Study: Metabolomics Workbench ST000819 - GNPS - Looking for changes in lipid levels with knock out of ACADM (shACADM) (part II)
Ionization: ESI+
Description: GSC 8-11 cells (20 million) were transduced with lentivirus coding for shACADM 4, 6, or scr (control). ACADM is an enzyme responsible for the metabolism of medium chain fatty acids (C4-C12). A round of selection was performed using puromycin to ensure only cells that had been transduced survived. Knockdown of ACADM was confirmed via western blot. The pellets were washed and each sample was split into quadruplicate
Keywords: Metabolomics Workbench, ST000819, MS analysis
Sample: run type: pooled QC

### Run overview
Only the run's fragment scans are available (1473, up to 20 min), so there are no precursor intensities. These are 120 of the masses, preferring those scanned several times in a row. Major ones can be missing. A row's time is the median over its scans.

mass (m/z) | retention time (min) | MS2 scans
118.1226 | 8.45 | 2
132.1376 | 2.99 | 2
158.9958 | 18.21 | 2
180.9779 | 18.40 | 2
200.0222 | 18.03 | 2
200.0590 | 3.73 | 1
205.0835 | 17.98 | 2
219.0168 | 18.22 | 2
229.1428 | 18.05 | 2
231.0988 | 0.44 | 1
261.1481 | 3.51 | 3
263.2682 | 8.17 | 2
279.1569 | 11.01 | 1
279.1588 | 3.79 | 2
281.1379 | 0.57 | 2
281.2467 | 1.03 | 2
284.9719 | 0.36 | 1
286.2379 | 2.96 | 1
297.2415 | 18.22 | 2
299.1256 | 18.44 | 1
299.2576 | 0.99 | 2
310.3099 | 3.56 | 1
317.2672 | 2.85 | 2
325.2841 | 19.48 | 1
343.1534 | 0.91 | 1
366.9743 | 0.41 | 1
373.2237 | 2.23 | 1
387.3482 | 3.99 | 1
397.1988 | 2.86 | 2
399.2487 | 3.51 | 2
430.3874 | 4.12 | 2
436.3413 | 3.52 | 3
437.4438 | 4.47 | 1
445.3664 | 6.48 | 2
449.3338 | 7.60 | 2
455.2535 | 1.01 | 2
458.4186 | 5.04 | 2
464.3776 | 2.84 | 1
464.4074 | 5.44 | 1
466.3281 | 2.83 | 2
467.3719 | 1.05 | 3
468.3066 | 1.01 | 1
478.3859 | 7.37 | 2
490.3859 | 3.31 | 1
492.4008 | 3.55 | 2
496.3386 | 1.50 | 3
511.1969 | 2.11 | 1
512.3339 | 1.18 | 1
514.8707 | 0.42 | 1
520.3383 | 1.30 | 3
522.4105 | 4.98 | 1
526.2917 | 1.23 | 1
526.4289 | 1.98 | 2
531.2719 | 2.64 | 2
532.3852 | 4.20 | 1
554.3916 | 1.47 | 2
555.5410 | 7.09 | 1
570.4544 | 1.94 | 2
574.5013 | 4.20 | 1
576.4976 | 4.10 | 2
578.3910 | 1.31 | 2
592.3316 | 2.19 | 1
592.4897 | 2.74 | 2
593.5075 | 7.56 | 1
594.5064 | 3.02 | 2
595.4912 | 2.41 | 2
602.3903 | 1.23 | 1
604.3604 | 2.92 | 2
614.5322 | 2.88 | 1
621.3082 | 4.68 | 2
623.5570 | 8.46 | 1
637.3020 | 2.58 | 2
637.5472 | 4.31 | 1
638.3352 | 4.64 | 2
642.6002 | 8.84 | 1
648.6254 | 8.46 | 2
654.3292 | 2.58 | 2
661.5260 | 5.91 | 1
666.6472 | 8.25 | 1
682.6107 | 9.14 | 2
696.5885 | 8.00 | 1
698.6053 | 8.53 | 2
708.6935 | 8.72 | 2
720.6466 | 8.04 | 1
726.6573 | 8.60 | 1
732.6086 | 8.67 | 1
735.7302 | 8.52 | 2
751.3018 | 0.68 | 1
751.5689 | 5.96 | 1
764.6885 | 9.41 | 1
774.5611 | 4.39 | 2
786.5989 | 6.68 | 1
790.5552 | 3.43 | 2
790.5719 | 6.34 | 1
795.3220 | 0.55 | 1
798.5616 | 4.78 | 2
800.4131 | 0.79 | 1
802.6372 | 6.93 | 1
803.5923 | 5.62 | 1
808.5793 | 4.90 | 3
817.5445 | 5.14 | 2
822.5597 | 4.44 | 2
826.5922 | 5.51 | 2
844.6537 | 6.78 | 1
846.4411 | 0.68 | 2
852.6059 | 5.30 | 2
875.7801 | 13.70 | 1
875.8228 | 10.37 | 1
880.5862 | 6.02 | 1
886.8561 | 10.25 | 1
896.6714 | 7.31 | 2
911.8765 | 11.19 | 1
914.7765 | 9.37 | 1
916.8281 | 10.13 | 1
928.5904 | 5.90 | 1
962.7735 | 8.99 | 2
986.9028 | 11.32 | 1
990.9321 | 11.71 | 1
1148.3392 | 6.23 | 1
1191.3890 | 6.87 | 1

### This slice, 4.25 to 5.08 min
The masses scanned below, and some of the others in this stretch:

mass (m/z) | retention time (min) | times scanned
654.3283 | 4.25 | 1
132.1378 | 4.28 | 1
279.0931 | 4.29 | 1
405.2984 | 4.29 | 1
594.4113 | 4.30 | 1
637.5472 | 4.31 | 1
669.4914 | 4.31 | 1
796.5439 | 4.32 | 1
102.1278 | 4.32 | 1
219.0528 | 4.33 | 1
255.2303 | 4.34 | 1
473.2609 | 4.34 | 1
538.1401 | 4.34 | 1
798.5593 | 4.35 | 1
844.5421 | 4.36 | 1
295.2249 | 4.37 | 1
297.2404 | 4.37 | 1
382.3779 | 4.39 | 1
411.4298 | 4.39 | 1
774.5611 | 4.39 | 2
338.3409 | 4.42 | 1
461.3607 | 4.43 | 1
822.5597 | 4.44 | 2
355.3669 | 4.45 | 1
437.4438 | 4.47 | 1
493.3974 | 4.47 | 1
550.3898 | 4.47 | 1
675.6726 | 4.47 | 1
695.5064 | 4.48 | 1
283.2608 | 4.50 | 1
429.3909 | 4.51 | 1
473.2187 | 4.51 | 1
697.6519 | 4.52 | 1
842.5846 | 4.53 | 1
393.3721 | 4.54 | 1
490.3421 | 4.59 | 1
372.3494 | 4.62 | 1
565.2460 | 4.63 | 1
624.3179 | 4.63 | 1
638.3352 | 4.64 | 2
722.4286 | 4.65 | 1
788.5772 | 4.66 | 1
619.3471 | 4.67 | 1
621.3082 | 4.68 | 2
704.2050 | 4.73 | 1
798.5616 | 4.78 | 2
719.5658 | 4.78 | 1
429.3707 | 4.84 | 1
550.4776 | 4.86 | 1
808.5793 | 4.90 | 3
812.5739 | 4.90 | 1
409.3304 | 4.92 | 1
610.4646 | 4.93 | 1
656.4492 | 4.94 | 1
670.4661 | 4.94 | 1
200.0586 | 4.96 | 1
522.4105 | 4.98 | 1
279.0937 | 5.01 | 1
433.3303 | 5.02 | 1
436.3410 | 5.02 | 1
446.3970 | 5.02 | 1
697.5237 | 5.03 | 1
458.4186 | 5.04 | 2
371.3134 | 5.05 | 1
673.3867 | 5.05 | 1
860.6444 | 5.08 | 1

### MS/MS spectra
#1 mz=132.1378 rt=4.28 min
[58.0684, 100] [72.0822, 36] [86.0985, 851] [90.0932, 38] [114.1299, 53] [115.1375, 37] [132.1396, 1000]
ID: Composition C7H18NO+; not identified further. A better scan would help confirm this.

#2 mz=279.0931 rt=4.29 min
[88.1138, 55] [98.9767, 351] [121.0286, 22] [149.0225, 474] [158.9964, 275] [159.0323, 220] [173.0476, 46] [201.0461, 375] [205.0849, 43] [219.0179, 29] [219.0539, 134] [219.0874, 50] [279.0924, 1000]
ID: Composition C18H16OP+; not identified further. Some main peaks are unassigned, so the spectrum may be mixed.

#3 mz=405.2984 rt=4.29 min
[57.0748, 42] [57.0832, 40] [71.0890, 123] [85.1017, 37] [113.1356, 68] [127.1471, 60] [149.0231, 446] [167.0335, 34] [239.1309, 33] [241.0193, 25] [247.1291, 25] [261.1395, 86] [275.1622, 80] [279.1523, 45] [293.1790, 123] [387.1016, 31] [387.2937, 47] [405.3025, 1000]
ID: Ion C25H41O4+, likely [M+H]+ of C25H40O4; structure open.

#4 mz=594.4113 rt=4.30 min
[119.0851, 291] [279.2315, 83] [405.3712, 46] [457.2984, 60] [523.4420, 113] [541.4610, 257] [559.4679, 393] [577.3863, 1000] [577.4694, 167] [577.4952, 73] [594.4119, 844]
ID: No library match. No formula scored well. Losses from the precursor: NH3 to 577.3863. Small ions: 119.0851 C9H11+.

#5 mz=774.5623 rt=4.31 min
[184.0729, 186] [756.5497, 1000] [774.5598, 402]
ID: Likely the lipid PC 34:2;O (C42H80NO9P, [M+H]+).

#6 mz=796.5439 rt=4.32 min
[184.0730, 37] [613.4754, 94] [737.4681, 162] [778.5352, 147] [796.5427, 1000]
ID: Elutes with scan 5, and together they fit one molecule, C42H80NO9P, as [M+H]+ there and [M+Na]+ here. Likely the lipid PC 34:2;O (C42H80NO9P, [M+Na]+). This ion alone may not settle the call.

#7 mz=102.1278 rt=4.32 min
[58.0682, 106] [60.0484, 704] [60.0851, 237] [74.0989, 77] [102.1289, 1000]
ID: Tentative composition C6H16N+. May be an in-source fragment. Some main peaks are unassigned, so the spectrum may be mixed.

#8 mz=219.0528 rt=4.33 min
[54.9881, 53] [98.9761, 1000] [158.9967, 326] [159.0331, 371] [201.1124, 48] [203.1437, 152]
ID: Reads as metal adduct ion.

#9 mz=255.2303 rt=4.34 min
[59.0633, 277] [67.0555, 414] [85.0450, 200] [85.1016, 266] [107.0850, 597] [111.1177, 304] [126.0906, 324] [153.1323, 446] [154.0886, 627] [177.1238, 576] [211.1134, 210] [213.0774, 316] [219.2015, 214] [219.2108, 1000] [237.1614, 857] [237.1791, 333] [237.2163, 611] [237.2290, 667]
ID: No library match. No formula scored well. Losses from the precursor: 2 H2O to 219.2108. Small ions: 85.1016 C6H13+.

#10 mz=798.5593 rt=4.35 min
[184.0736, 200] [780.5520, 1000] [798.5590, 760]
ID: Ion C44H81NO9P+, likely [M+H]+ of C44H80NO9P; structure open.

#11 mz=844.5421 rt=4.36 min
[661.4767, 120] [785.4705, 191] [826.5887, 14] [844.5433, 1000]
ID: Likely the lipid PC 38:6;O (C46H80NO9P, [M+Na]+).

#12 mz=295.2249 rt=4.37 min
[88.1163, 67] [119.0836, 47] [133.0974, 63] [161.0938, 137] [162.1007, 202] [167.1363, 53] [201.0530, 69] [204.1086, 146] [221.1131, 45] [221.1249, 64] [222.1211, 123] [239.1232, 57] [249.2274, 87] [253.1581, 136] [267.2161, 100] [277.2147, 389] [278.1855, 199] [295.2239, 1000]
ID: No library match. No formula scored well. Losses from the precursor: H2O to 277.2147.

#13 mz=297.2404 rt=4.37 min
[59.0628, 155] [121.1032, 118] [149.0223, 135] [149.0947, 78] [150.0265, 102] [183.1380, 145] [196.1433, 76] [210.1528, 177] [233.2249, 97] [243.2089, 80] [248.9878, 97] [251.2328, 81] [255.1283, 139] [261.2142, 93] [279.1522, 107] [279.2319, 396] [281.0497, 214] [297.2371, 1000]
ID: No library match. No formula scored well. Losses from the precursor: H2O to 279.2319, 3 H2O to 243.2089, CH2O2 + H2O to 233.2249.

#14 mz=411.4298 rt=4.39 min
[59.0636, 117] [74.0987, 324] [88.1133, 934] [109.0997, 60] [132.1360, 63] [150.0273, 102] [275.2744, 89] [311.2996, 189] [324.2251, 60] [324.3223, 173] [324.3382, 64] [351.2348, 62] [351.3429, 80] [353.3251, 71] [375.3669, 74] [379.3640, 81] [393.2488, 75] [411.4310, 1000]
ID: Tentative composition C26H55N2O+.
Chance of each structure for C26H55N2O [M]+: diethyl-methyl-[3-(octadecanoylamino)propyl]azanium, CCCCCCCCCCCCCCCCCC(=O)NCCC[N+](C)(CC)CC 15% | not listed 85%

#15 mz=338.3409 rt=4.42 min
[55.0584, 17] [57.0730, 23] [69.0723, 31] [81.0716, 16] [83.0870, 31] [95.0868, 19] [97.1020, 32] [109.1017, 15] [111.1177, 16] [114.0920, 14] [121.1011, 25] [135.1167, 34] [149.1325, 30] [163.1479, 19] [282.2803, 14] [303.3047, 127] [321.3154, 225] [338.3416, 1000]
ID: Composition C22H44NO+; not identified further. Likely class: Fatty Acyls.

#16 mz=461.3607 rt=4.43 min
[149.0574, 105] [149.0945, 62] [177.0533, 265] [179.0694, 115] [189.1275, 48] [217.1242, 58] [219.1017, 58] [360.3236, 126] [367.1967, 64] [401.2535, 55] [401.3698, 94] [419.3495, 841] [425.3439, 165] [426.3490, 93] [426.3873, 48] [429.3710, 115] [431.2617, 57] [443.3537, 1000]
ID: Ion C29H49O4+, likely [M+H]+ of C29H48O4; structure open.
Chance of each structure for C29H48O4 [M+H]+: Cc1c(O)c(C)c(C(=O)O)c2c1CCC(C)(CCCC(C)CCCC(C)CCCC(C)C)O2 6% | Cc1c(C)c2c(c(C(=O)O)c1O)CCC(C)(CCCC(C)CCCC(C)CCCC(C)C)O2 5% | not listed 89%

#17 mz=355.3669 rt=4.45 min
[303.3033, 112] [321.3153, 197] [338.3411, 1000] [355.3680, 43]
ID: Tentative composition C22H47N2O+.

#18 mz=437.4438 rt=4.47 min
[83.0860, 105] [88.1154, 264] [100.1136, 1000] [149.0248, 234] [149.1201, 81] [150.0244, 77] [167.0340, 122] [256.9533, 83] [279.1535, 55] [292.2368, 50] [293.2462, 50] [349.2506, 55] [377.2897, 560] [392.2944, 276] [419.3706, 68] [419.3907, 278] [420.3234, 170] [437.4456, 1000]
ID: Tentative composition C28H57N2O+. A better scan would help confirm this.

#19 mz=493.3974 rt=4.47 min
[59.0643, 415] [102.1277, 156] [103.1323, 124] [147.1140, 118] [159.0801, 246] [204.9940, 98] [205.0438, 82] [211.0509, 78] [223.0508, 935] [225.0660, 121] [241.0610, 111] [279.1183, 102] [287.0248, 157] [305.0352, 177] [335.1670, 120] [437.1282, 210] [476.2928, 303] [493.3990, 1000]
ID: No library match. No formula scored well. Small ions: 102.1277 C6H16N+.

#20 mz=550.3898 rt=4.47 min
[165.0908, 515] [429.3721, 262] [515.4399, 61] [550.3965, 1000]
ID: Fragment formulas: 429.3721 C29H49O2+, 165.0908 C10H13O2+. Tentative composition C32H56NO4S+.

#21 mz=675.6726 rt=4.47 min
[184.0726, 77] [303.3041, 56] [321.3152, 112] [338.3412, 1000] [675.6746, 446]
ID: Fragment formulas: 338.3412 C22H44NO+, 321.3152 C22H41O+. Composition C44H87N2O2+; not identified further.

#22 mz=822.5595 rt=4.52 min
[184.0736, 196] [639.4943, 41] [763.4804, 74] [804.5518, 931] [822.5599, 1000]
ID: Elutes with scan 11, and together they fit one molecule, C46H80NO9P, as [M+Na]+ there and [M+H]+ here. Likely the lipid PC 38:6;O (C46H80NO9P, [M+H]+).

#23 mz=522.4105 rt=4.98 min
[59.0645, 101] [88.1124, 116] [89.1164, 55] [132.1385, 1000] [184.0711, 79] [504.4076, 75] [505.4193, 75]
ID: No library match. Formula candidates: C31H56NO5+, score 0.25. Small ions: 132.1385 C7H18NO+, 88.1124 C5H14N+.

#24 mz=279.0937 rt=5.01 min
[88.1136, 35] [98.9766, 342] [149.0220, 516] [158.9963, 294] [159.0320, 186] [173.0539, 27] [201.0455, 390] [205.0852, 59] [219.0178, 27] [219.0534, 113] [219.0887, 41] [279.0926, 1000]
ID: Composition C18H16OP+; not identified further. Some main peaks are unassigned, so the spectrum may be mixed.

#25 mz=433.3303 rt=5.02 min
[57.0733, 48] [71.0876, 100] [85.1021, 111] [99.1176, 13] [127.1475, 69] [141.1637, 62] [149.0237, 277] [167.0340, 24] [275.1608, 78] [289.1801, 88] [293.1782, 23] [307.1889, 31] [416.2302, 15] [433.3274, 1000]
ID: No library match. No formula scored well. Small ions: 141.1637 C10H21+, 127.1475 C9H19+, 85.1021 C6H13+.

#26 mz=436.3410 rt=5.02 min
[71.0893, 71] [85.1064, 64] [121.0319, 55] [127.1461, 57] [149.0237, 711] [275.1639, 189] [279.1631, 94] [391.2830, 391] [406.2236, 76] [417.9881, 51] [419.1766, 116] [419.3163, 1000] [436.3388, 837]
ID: Ion C26H46NO4+, likely [M+NH4]+ of C26H42O4; structure open. A better scan would help confirm this.

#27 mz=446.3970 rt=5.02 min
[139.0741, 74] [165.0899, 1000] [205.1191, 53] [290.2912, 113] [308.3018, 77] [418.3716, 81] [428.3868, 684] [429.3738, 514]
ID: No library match. No formula scored well. Losses from the precursor: NH3 to 429.3738, H2O to 428.3868.

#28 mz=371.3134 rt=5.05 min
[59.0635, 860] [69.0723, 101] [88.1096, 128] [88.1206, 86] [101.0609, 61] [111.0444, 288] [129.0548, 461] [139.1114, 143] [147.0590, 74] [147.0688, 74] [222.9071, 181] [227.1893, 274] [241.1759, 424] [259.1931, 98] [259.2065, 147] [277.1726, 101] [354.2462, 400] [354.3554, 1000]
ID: Tentative composition C22H43O4+. The call may need more than this one scan.

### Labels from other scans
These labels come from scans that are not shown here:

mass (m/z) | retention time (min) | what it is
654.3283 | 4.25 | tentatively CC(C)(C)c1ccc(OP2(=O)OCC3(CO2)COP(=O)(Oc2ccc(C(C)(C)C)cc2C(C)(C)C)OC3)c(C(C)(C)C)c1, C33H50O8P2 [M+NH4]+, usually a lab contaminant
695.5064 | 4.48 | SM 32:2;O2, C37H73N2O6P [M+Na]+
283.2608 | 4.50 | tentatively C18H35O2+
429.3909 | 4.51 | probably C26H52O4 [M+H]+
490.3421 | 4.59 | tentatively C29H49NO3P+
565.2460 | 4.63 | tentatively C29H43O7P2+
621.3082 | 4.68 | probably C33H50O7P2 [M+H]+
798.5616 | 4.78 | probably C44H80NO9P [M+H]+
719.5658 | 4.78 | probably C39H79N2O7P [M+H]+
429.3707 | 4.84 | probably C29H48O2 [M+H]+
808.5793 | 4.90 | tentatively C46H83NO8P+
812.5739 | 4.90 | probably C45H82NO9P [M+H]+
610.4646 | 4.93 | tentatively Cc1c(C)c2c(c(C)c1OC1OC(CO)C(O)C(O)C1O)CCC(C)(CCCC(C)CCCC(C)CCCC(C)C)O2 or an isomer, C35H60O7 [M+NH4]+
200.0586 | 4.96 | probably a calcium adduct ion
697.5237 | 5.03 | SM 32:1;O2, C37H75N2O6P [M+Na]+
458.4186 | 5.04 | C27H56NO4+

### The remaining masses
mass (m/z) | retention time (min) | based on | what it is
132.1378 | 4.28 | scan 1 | probably C7H18NO+
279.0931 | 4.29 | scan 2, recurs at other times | probably C18H16OP+ (the spectrum may be mixed) (perhaps background, or a peak's tail)
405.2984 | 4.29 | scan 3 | probably C25H40O4 [M+H]+
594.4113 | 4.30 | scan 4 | no label
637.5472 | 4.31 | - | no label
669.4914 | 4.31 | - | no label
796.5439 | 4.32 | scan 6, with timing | probably [M+Na]+ of the molecule that gives 774.5611 (likely PC 34:2;O)
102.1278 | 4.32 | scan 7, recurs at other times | tentatively C6H16N+ (the spectrum may be mixed) (perhaps background, or a peak's tail)
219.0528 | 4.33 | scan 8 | probably a metal adduct ion
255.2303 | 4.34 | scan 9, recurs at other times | no label (perhaps background, or a peak's tail)
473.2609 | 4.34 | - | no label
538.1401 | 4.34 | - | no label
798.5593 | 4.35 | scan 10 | probably C44H80NO9P [M+H]+
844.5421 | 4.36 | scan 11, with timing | probably [M+Na]+ of the molecule that gives 822.5597 (likely PC 38:6;O)
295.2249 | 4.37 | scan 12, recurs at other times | no label (perhaps background, or a peak's tail)
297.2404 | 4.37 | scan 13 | no label
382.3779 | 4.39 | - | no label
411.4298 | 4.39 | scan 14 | tentatively C26H55N2O+
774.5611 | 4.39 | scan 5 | likely PC 34:2;O, C42H80NO9P [M+H]+
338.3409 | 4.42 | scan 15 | C22H44NO+
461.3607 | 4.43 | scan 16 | probably C29H48O4 [M+H]+
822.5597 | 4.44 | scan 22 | likely PC 38:6;O, C46H80NO9P [M+H]+
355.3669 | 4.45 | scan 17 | tentatively C22H47N2O+
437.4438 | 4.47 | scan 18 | tentatively C28H57N2O+
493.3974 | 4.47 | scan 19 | no label
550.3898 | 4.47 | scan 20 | tentatively C32H56NO4S+
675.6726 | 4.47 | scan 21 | C44H87N2O2+
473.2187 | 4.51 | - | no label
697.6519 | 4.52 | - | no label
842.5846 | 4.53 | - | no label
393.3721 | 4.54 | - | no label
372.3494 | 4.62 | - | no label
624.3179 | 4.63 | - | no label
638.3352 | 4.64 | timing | probably [M+NH4]+ of the molecule that gives 621.3082 (C33H50O7P2)
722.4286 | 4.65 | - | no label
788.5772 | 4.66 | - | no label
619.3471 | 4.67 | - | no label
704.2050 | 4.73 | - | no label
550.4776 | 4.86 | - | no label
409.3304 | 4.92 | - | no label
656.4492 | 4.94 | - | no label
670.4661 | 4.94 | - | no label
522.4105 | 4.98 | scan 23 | no label
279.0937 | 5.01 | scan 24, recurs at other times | probably C18H16OP+ (the spectrum may be mixed) (perhaps background, or a peak's tail)
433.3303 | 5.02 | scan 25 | no label
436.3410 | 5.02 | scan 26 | probably C26H42O4 [M+NH4]+
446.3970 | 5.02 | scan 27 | no label
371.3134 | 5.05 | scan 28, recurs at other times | tentatively C22H43O4+ (perhaps background, or a peak's tail)
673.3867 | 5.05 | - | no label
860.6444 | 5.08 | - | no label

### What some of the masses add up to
- At 4.39 min, 2 masses probably come from one molecule, likely PC 34:2;O (C42H80NO9P): 774.5611 [M+H]+ and 796.5439 [M+Na]+.
- At 4.44 min, 2 masses probably come from one molecule, likely PC 38:6;O (C46H80NO9P): 822.5597 [M+H]+ and 844.5421 [M+Na]+.
- At 4.68 min, 2 masses probably come from one molecule, C33H50O7P2: 621.3082 [M+H]+ and 638.3352 [M+NH4]+.